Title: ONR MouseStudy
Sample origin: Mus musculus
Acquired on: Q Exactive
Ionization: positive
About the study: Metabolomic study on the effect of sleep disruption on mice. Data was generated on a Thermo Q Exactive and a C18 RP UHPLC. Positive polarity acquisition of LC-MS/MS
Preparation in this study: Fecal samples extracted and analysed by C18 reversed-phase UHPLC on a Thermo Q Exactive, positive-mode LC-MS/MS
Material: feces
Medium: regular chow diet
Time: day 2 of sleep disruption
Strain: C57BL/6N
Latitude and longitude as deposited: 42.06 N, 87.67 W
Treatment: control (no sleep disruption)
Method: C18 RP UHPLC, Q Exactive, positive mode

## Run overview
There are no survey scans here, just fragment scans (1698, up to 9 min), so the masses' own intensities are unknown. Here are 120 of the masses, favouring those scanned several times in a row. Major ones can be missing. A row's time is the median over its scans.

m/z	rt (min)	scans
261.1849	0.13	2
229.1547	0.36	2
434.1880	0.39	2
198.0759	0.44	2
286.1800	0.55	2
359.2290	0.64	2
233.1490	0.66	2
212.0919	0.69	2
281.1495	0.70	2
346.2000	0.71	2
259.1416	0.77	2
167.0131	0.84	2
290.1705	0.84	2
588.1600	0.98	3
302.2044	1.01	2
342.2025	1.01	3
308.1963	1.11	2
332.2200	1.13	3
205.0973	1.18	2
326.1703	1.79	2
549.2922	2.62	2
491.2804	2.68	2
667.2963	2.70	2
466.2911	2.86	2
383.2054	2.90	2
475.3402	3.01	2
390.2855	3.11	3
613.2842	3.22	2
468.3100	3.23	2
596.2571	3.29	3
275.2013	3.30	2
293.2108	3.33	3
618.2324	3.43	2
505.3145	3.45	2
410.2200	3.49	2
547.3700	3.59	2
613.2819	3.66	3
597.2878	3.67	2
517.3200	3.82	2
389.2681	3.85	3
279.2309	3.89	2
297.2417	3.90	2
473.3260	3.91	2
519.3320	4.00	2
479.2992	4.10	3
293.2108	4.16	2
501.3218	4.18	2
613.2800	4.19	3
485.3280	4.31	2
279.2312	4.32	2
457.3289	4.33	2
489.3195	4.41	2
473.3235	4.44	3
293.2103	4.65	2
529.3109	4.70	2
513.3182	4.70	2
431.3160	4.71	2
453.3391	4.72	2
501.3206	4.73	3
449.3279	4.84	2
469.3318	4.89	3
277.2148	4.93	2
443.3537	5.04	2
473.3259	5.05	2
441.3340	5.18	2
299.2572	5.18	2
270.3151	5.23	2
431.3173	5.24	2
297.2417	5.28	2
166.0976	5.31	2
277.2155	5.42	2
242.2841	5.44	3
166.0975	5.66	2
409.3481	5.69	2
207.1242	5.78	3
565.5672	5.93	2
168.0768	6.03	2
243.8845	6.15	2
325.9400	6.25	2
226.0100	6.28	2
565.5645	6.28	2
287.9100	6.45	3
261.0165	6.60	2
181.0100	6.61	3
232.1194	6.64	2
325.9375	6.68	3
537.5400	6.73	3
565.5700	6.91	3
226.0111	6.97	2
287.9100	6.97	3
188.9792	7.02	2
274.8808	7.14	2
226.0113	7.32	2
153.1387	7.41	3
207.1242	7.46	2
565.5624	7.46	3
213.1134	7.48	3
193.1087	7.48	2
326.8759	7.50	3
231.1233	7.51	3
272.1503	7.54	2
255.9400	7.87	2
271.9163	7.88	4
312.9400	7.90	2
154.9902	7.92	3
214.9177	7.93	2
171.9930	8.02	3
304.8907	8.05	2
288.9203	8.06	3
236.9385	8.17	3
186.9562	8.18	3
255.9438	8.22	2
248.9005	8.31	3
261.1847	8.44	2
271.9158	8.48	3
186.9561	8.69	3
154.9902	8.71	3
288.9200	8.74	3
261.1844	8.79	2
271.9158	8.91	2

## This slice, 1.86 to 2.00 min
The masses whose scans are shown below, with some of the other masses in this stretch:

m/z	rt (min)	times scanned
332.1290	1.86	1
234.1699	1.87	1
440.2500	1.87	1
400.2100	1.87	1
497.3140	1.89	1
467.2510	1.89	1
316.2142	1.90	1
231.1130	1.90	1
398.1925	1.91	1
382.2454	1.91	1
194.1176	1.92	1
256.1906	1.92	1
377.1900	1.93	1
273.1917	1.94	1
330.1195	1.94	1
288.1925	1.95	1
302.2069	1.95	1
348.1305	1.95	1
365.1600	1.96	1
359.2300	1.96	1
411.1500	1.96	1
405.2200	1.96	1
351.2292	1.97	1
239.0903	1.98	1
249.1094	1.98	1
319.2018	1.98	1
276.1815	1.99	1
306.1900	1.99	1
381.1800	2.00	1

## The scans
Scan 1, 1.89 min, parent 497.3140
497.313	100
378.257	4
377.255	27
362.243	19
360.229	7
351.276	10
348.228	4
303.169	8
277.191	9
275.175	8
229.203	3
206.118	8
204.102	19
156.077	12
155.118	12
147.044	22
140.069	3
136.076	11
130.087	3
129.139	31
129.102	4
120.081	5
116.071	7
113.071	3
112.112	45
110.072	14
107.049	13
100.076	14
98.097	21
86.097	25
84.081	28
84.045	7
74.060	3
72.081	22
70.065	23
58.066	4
C28H41N4O4+; most likely C28H40N4O4 as [M+H]+. No structure assigned.
Chance of each structure for C28H40N4O4 [M+H]+:
- O=C1CC(c2ccc(O)cc2)NCCCNCCCCN(C(=O)CCc2ccc(O)cc2)CCCN1 (in silico) (20%)
- other (80%)
Annotated peaks:
- m/z 58.066 C3H8N+
- m/z 70.065 C4H8N+
- m/z 72.081 C4H10N+
- m/z 74.060 C3H8NO+
- m/z 84.045 C4H6NO+
- m/z 84.081 C5H10N+
- m/z 86.097 C5H12N+
- m/z 98.097 C6H12N+
- m/z 100.076 C5H10NO+
- m/z 107.049 C7H7O+
- m/z 110.072 C5H8N3+
- m/z 112.112 C7H14N+
- m/z 113.071 C5H9N2O+
- m/z 116.071 C5H10NO2+
- m/z 120.081 C8H10N+
- m/z 129.102 C6H13N2O+
- m/z 129.139 C7H17N2+
- m/z 130.087 C6H12NO2+
- m/z 136.076 C8H10NO+
- m/z 147.044 C9H7O2+
- m/z 155.118 C8H15N2O+
- m/z 156.077 C6H10N3O2+
- m/z 204.102 C12H14NO2+
- m/z 206.118 C12H16NO2+
- m/z 229.203 C11H25N4O+
- m/z 275.175 C16H23N2O2+
- m/z 277.191 C16H25N2O2+
- m/z 303.169 C17H23N2O3+
- m/z 348.228 C19H30N3O3+
- m/z 351.276 C19H35N4O2+
- m/z 362.243 C20H32N3O3+
- m/z 377.255 C20H33N4O3+
- m/z 497.313 precursor

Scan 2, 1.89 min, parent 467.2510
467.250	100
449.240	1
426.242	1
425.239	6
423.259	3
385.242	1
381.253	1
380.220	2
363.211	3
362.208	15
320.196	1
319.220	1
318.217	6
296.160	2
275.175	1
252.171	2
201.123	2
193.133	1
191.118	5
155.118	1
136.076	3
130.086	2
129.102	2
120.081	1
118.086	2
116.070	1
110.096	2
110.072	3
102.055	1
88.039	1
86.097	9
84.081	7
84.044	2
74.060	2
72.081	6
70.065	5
Ion formula probably C22H35N4O7+.
Annotated peaks:
- m/z 70.065 C4H8N+
- m/z 72.081 C4H10N+
- m/z 74.060 C3H8NO+
- m/z 84.044 C4H6NO+
- m/z 84.081 C5H10N+
- m/z 86.097 C5H12N+
- m/z 88.039 C3H6NO2+
- m/z 102.055 C4H8NO2+
- m/z 110.072 C5H8N3+
- m/z 110.096 C7H12N+
- m/z 116.070 C5H10NO2+
- m/z 118.086 C5H12NO2+
- m/z 120.081 C8H10N+
- m/z 129.102 C6H13N2O+
- m/z 130.086 C6H12NO2+
- m/z 136.076 C8H10NO+
- m/z 155.118 C8H15N2O+
- m/z 191.118 C11H15N2O+
- m/z 193.133 C11H17N2O+
- m/z 201.123 C9H17N2O3+
- m/z 252.171 C13H22N3O2+
- m/z 275.175 C16H23N2O2+
- m/z 296.160 C14H22N3O4+
- m/z 318.217 C18H28N3O2+
- m/z 320.196 C17H26N3O3+
- m/z 362.208 C19H28N3O4+
- m/z 380.220 C19H30N3O5+
- m/z 381.253 C19H33N4O4+
- m/z 385.242 C18H33N4O5+
- m/z 423.259 C21H35N4O5+
- m/z 425.239 C20H33N4O6+
- m/z 449.240 C22H33N4O6+
- m/z 467.250 precursor

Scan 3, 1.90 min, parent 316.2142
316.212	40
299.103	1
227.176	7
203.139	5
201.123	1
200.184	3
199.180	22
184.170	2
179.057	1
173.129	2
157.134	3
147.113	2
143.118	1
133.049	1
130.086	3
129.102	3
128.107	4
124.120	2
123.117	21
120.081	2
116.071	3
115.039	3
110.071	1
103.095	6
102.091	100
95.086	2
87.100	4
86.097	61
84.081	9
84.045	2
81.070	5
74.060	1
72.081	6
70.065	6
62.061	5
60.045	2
Ion formula probably C16H30NO5+. This scan alone may not settle the call.
Annotated peaks:
- m/z 62.061 C2H8NO+
- m/z 70.065 C4H8N+
- m/z 72.081 C4H10N+
- m/z 81.070 C6H9+
- m/z 84.081 C5H10N+
- m/z 86.097 C5H12N+
- m/z 102.091 C5H12NO+
- m/z 123.117 C9H15+
- m/z 128.107 C7H14NO+
- m/z 316.212 precursor

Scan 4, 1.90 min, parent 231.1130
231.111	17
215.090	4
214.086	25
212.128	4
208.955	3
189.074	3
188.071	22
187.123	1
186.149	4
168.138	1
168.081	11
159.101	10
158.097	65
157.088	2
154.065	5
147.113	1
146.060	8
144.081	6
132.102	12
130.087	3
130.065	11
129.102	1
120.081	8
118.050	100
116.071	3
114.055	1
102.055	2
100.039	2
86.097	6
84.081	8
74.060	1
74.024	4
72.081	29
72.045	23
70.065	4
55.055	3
Tentatively Tetrahydroharman-3-carboxylic acid, CC1NC(C(=O)O)Cc2c1[nH]c1ccccc21 (C13H14N2O2, [M+H]+).
Chance of each structure for C13H14N2O2 [M+H]+:
- Tetrahydroharman-3-carboxylic acid, CC1NC(C(=O)O)Cc2c1[nH]c1ccccc21 (53%)
- other (47%)
Annotated peaks:
- m/z 70.065 C4H8N+
- m/z 72.045 C3H6NO+
- m/z 72.081 C4H10N+
- m/z 84.081 C5H10N+
- m/z 120.081 C8H10N+
- m/z 130.065 C9H8N+
- m/z 144.081 C10H10N+
- m/z 146.060 C9H8NO+
- m/z 154.065 C11H8N+
- m/z 158.097 C11H12N+
- m/z 168.081 C12H10N+
- m/z 188.071 C11H10NO2+
- m/z 214.086 C13H12NO2+
- m/z 231.111 precursor

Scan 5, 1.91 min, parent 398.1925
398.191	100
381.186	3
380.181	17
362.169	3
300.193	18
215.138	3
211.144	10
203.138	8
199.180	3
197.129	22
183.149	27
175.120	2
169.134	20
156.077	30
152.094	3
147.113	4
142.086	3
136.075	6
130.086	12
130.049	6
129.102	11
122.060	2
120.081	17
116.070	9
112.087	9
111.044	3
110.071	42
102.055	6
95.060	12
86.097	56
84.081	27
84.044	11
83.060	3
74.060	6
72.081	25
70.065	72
Ion formula probably C18H28N3O7+.
Annotated peaks:
- m/z 70.065 C4H8N+
- m/z 72.081 C4H10N+
- m/z 74.060 C3H8NO+
- m/z 84.044 C4H6NO+
- m/z 84.081 C5H10N+
- m/z 86.097 C5H12N+
- m/z 95.060 C5H7N2+
- m/z 102.055 C4H8NO2+
- m/z 110.071 C5H8N3+
- m/z 112.087 C5H10N3+
- m/z 116.070 C5H10NO2+
- m/z 120.081 C8H10N+
- m/z 129.102 C6H13N2O+
- m/z 130.049 C5H8NO3+
- m/z 130.086 C6H12NO2+
- m/z 136.075 C8H10NO+
- m/z 147.113 C6H15N2O2+
- m/z 156.077 C6H10N3O2+
- m/z 169.134 C9H17N2O+
- m/z 183.149 C10H19N2O+
- m/z 197.129 C10H17N2O2+
- m/z 203.138 C9H19N2O3+
- m/z 211.144 C11H19N2O2+
- m/z 300.193 C14H26N3O4+
- m/z 362.169 C18H24N3O5+
- m/z 380.181 C18H26N3O6+
- m/z 398.191 precursor

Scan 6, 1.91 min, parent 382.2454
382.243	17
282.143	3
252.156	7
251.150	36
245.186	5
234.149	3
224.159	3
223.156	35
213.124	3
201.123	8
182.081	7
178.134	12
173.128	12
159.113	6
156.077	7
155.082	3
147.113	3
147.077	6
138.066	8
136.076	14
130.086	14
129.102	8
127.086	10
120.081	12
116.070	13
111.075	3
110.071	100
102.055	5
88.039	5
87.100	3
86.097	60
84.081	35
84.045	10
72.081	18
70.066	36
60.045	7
[M+H]+ of C18H31N5O4; a weak lead is CCC(C)C(NC(=O)C(Cc1cnc[nH]1)NC(=O)C(N)CC(C)C)C(=O)O or something close to it. Likely class: Polypeptides.
Annotated peaks:
- m/z 60.045 C2H6NO+
- m/z 70.066 C4H8N+
- m/z 72.081 C4H10N+
- m/z 84.045 C4H6NO+
- m/z 84.081 C5H10N+
- m/z 86.097 C5H12N+
- m/z 88.039 C3H6NO2+
- m/z 102.055 C4H8NO2+
- m/z 110.071 C5H8N3+
- m/z 116.070 C5H10NO2+
- m/z 120.081 C8H10N+
- m/z 127.086 C6H11N2O+
- m/z 129.102 C6H13N2O+
- m/z 130.086 C6H12NO2+
- m/z 136.076 C8H10NO+
- m/z 138.066 C6H8N3O+
- m/z 147.077 C5H11N2O3+
- m/z 156.077 C6H10N3O2+
- m/z 159.113 C7H15N2O2+
- m/z 173.128 C8H17N2O2+
- m/z 178.134 C10H16N3+
- m/z 182.081 C9H12NO3+
- m/z 201.123 C9H17N2O3+
- m/z 223.156 C11H19N4O+
- m/z 245.186 C12H25N2O3+
- m/z 251.150 C12H19N4O2+
- m/z 382.243 precursor

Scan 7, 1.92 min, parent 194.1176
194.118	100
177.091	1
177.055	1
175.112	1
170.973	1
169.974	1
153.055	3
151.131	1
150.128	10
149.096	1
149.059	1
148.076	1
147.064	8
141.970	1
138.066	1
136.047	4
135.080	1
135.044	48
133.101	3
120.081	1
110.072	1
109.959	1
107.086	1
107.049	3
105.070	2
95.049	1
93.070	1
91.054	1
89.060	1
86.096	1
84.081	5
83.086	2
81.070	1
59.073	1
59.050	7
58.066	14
C11H16NO2+; most likely C11H15NO2 as [M+H]+. No structure assigned.
Annotated peaks:
- m/z 58.066 C3H8N+
- m/z 59.050 C3H7O+
- m/z 84.081 C5H10N+
- m/z 105.070 C8H9+
- m/z 107.049 C7H7O+
- m/z 133.101 C10H13+
- m/z 135.044 C8H7O2+
- m/z 150.128 C10H16N+
- m/z 194.118 precursor

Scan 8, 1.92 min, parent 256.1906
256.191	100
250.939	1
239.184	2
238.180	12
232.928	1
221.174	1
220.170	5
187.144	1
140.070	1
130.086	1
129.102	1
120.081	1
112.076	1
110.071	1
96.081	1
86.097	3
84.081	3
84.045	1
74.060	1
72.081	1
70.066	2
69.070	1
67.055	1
C14H26NO3+; most likely C14H25NO3 as [M+H]+. No structure assigned.
Annotated peaks:
- m/z 67.055 C5H7+
- m/z 69.070 C5H9+
- m/z 70.066 C4H8N+
- m/z 72.081 C4H10N+
- m/z 74.060 C3H8NO+
- m/z 84.045 C4H6NO+
- m/z 84.081 C5H10N+
- m/z 86.097 C5H12N+
- m/z 96.081 C6H10N+
- m/z 112.076 C6H10NO+
- m/z 120.081 C8H10N+
- m/z 130.086 C6H12NO2+
- m/z 140.070 C7H10NO2+
- m/z 220.170 C14H22NO+
- m/z 238.180 C14H24NO2+
- m/z 256.191 precursor

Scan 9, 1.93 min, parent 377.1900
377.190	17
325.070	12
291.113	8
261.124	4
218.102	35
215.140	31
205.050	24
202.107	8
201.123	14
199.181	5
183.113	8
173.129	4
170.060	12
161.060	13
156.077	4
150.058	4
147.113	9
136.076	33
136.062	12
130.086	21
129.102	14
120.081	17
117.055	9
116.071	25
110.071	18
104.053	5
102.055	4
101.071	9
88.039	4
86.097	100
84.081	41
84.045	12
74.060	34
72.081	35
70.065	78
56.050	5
Losses from the precursor: C6H10O5 to 215.140. Small ions: 120.081 C8H10N+, 117.055 C5H9O3+, 116.071 C5H10NO2+, 101.071 C4H9N2O+, 86.097 C5H12N+, 84.081 C5H10N+, 84.045 C4H6NO+, 74.060 C3H8NO+, 72.081 C4H10N+, 70.065 C4H8N+, 56.050 C3H6N+.

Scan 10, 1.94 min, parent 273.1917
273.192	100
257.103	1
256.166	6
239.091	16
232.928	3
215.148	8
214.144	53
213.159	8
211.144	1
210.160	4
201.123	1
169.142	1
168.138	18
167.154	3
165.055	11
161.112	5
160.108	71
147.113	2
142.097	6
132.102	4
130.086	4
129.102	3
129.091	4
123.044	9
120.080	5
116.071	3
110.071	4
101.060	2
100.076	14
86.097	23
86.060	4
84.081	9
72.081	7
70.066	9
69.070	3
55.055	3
C12H25N4O3+; most likely C12H24N4O3 as [M+H]+. No structure assigned.
Chance of each structure for C12H24N4O3 [M+H]+:
- CCC(C)C(NC(=O)CCCCNC(=N)N)C(=O)O (in silico) (18%)
- CC(C)CC(NC(=O)CCCCNC(=N)N)C(=O)O (in silico) (4%)
- other (78%)
Annotated peaks:
- m/z 69.070 C5H9+
- m/z 70.066 C4H8N+
- m/z 72.081 C4H10N+
- m/z 84.081 C5H10N+
- m/z 86.060 C4H8NO+
- m/z 86.097 C5H12N+
- m/z 100.076 C5H10NO+
- m/z 110.071 C5H8N3+
- m/z 120.080 C8H10N+
- m/z 123.044 C7H7O2+
- m/z 129.091 C7H13O2+
- m/z 129.102 C6H13N2O+
- m/z 130.086 C6H12NO2+
- m/z 132.102 C6H14NO2+
- m/z 142.097 C6H12N3O+
- m/z 160.108 C6H14N3O2+
- m/z 167.154 C10H19N2+
- m/z 168.138 C10H18NO+
- m/z 210.160 C11H20N3O+
- m/z 213.159 C11H21N2O2+
- m/z 214.144 C11H20NO3+
- m/z 256.166 C12H22N3O3+
- m/z 273.192 precursor

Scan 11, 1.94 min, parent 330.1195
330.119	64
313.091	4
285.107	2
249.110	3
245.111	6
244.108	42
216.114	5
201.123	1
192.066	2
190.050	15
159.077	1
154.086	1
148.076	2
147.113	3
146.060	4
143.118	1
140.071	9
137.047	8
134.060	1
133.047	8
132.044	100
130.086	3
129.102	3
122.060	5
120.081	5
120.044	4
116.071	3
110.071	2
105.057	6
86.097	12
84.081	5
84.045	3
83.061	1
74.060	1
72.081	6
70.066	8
Small ions: 120.081 C8H10N+, 86.097 C5H12N+, 84.081 C5H10N+, 72.081 C4H10N+, 70.066 C4H8N+.

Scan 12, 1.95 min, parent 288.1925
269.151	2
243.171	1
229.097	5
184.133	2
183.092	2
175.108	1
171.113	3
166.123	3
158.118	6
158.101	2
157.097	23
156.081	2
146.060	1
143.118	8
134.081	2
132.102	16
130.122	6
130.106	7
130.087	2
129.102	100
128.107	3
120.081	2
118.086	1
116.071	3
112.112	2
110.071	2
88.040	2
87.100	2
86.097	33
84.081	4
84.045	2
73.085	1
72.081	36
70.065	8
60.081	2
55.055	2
C13H26N3O4+; most likely C13H25N3O4 as [M+H]+. No structure assigned.
Chance of each structure for C13H25N3O4 [M+H]+:
- Gly-Val-Leu, CC(C)CC(NC(=O)C(NC(=O)CN)C(C)C)C(=O)O (32%)
- Gly-Val-Ile, CCC(C)C(NC(=O)C(NC(=O)CN)C(C)C)C(=O)O (7%)
- other (61%)
Annotated peaks:
- m/z 70.065 C4H8N+
- m/z 72.081 C4H10N+
- m/z 84.081 C5H10N+
- m/z 86.097 C5H12N+
- m/z 129.102 C6H13N2O+
- m/z 130.122 C7H16NO+
- m/z 132.102 C6H14NO2+
- m/z 143.118 C7H15N2O+
- m/z 157.097 C7H13N2O2+
- m/z 158.118 C8H16NO2+

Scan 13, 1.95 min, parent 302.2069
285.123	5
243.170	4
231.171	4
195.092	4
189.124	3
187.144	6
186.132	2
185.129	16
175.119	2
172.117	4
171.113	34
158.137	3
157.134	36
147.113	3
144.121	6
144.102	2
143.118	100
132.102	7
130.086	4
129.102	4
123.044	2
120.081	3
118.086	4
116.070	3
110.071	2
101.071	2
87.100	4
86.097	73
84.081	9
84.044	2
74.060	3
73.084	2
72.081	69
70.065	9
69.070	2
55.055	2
C14H28N3O4+; most likely C14H27N3O4 as [M+H]+. No structure assigned.
Chance of each structure for C14H27N3O4 [M+H]+:
- Ala-Val-Ile, CCC(C)C(NC(=O)C(NC(=O)C(C)N)C(C)C)C(=O)O (17%)
- Ala-Val-Leu, CC(C)CC(NC(=O)C(NC(=O)C(C)N)C(C)C)C(=O)O (12%)
- other (71%)
Annotated peaks:
- m/z 70.065 C4H8N+
- m/z 72.081 C4H10N+
- m/z 84.081 C5H10N+
- m/z 86.097 C5H12N+
- m/z 132.102 C6H14NO2+
- m/z 143.118 C7H15N2O+
- m/z 157.134 C8H17N2O+
- m/z 171.113 C8H15N2O2+
- m/z 185.129 C9H17N2O2+
- m/z 187.144 C9H19N2O2+
- m/z 231.171 C11H23N2O3+
- m/z 243.170 C12H23N2O3+

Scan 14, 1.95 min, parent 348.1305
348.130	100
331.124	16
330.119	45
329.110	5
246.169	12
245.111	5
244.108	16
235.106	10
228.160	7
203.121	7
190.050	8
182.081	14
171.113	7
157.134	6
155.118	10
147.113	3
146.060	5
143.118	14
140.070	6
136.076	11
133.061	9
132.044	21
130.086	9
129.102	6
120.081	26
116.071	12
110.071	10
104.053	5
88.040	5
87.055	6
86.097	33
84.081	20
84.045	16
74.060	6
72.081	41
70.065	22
Losses from the precursor: H2O to 330.119. Candidate ion formulas, none certain: C15H18N5O5+ 0.65. If right, neutral C15H17N5O5, [M+H]+. Under C15H18N5O5+: fragment formulas: 330.119 C15H16N5O4+, 244.108 C13H14N3O2+, 190.050 C10H8NO3+, 182.081 C9H12NO3+, 146.060 C9H8NO+, 140.070 C7H10NO2+, 136.076 C8H10NO+, 133.061 C4H9N2O3+, 132.044 C8H6NO+, 130.086 C6H12NO2+, 129.102 C6H13N2O+, 120.081 C8H10N+, 116.071 C5H10NO2+, 110.071 C5H8N3+, 88.040 C3H6NO2+, 87.055 C3H7N2O+, 86.097 C5H12N+, 84.081 C5H10N+, 84.045 C4H6NO+, 74.060 C3H8NO+, 72.081 C4H10N+, 70.065 C4H8N+.

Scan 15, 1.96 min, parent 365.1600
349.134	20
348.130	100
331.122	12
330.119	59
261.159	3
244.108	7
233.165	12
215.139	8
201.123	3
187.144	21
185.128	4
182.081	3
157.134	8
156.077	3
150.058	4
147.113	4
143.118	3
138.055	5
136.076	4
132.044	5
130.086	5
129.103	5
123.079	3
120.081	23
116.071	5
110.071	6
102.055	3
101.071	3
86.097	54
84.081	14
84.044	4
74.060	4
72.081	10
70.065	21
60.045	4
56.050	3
Small ions: 120.081 C8H10N+, 86.097 C5H12N+, 84.081 C5H10N+, 72.081 C4H10N+, 70.065 C4H8N+. Candidate ion formulas, none certain: C18H22N4NaO3+ 0.13.

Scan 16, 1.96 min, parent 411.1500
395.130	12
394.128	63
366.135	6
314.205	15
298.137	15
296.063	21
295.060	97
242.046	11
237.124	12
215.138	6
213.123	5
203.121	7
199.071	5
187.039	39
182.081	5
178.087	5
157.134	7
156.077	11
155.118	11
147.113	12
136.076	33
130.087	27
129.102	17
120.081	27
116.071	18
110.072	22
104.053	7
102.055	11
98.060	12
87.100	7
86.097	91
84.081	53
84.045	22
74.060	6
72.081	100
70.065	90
Small ions: 120.081 C8H10N+, 116.071 C5H10NO2+, 102.055 C4H8NO2+, 86.097 C5H12N+, 84.081 C5H10N+, 84.045 C4H6NO+, 74.060 C3H8NO+, 72.081 C4H10N+, 70.065 C4H8N+.

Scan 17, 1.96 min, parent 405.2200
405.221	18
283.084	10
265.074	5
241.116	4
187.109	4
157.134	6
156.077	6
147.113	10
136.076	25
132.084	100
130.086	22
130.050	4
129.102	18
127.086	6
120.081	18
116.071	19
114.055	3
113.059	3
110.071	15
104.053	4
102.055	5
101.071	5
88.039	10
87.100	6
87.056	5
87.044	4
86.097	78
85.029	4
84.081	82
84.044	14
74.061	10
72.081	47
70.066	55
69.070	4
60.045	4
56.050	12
Small ions: 120.081 C8H10N+, 116.071 C5H10NO2+, 102.055 C4H8NO2+, 88.039 C3H6NO2+, 86.097 C5H12N+, 84.081 C5H10N+, 84.044 C4H6NO+, 74.061 C3H8NO+, 72.081 C4H10N+, 70.066 C4H8N+, 56.050 C3H6N+. Candidate ion formulas, none certain: C22H33N2O3S+ 0.23.

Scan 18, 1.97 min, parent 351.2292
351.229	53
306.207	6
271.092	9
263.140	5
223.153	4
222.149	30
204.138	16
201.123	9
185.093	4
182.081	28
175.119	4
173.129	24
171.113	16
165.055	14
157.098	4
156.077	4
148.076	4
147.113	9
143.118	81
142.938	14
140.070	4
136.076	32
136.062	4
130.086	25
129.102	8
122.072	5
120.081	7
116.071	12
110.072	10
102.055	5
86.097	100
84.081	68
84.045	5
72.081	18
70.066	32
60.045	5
Small ions: 120.081 C8H10N+, 116.071 C5H10NO2+, 86.097 C5H12N+, 84.081 C5H10N+, 84.045 C4H6NO+, 72.081 C4H10N+, 70.066 C4H8N+, 60.045 C2H6NO+. Candidate ion formulas, none certain: C19H31N2O4+ 0.13.

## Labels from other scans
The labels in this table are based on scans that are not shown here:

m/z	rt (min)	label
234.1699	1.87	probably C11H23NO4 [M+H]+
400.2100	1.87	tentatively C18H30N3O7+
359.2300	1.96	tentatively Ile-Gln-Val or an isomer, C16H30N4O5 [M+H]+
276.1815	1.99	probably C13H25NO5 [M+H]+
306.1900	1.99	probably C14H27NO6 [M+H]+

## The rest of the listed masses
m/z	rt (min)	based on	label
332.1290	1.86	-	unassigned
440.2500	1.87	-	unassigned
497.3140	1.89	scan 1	probably C28H40N4O4 [M+H]+
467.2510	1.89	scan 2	tentatively C22H35N4O7+
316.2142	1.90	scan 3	tentatively C16H30NO5+
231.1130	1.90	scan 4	tentatively Tetrahydroharman-3-carboxylic acid, C13H14N2O2 [M+H]+
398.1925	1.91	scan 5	tentatively C18H28N3O7+
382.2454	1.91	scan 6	tentatively CCC(C)C(NC(=O)C(Cc1cnc[nH]1)NC(=O)C(N)CC(C)C)C(=O)O or an isomer, C18H31N5O4 [M+H]+
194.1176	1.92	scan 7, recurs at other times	probably C11H15NO2 [M+H]+ (perhaps background, or a peak's tail)
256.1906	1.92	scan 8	probably C14H25NO3 [M+H]+
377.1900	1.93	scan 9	unassigned
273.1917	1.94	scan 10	probably C12H24N4O3 [M+H]+
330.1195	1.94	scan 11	unassigned
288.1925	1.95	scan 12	probably C13H25N3O4 [M+H]+
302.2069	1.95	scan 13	probably C14H27N3O4 [M+H]+
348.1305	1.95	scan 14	unassigned
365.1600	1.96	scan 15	unassigned
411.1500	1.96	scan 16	unassigned
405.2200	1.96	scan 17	unassigned
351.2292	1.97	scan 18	unassigned
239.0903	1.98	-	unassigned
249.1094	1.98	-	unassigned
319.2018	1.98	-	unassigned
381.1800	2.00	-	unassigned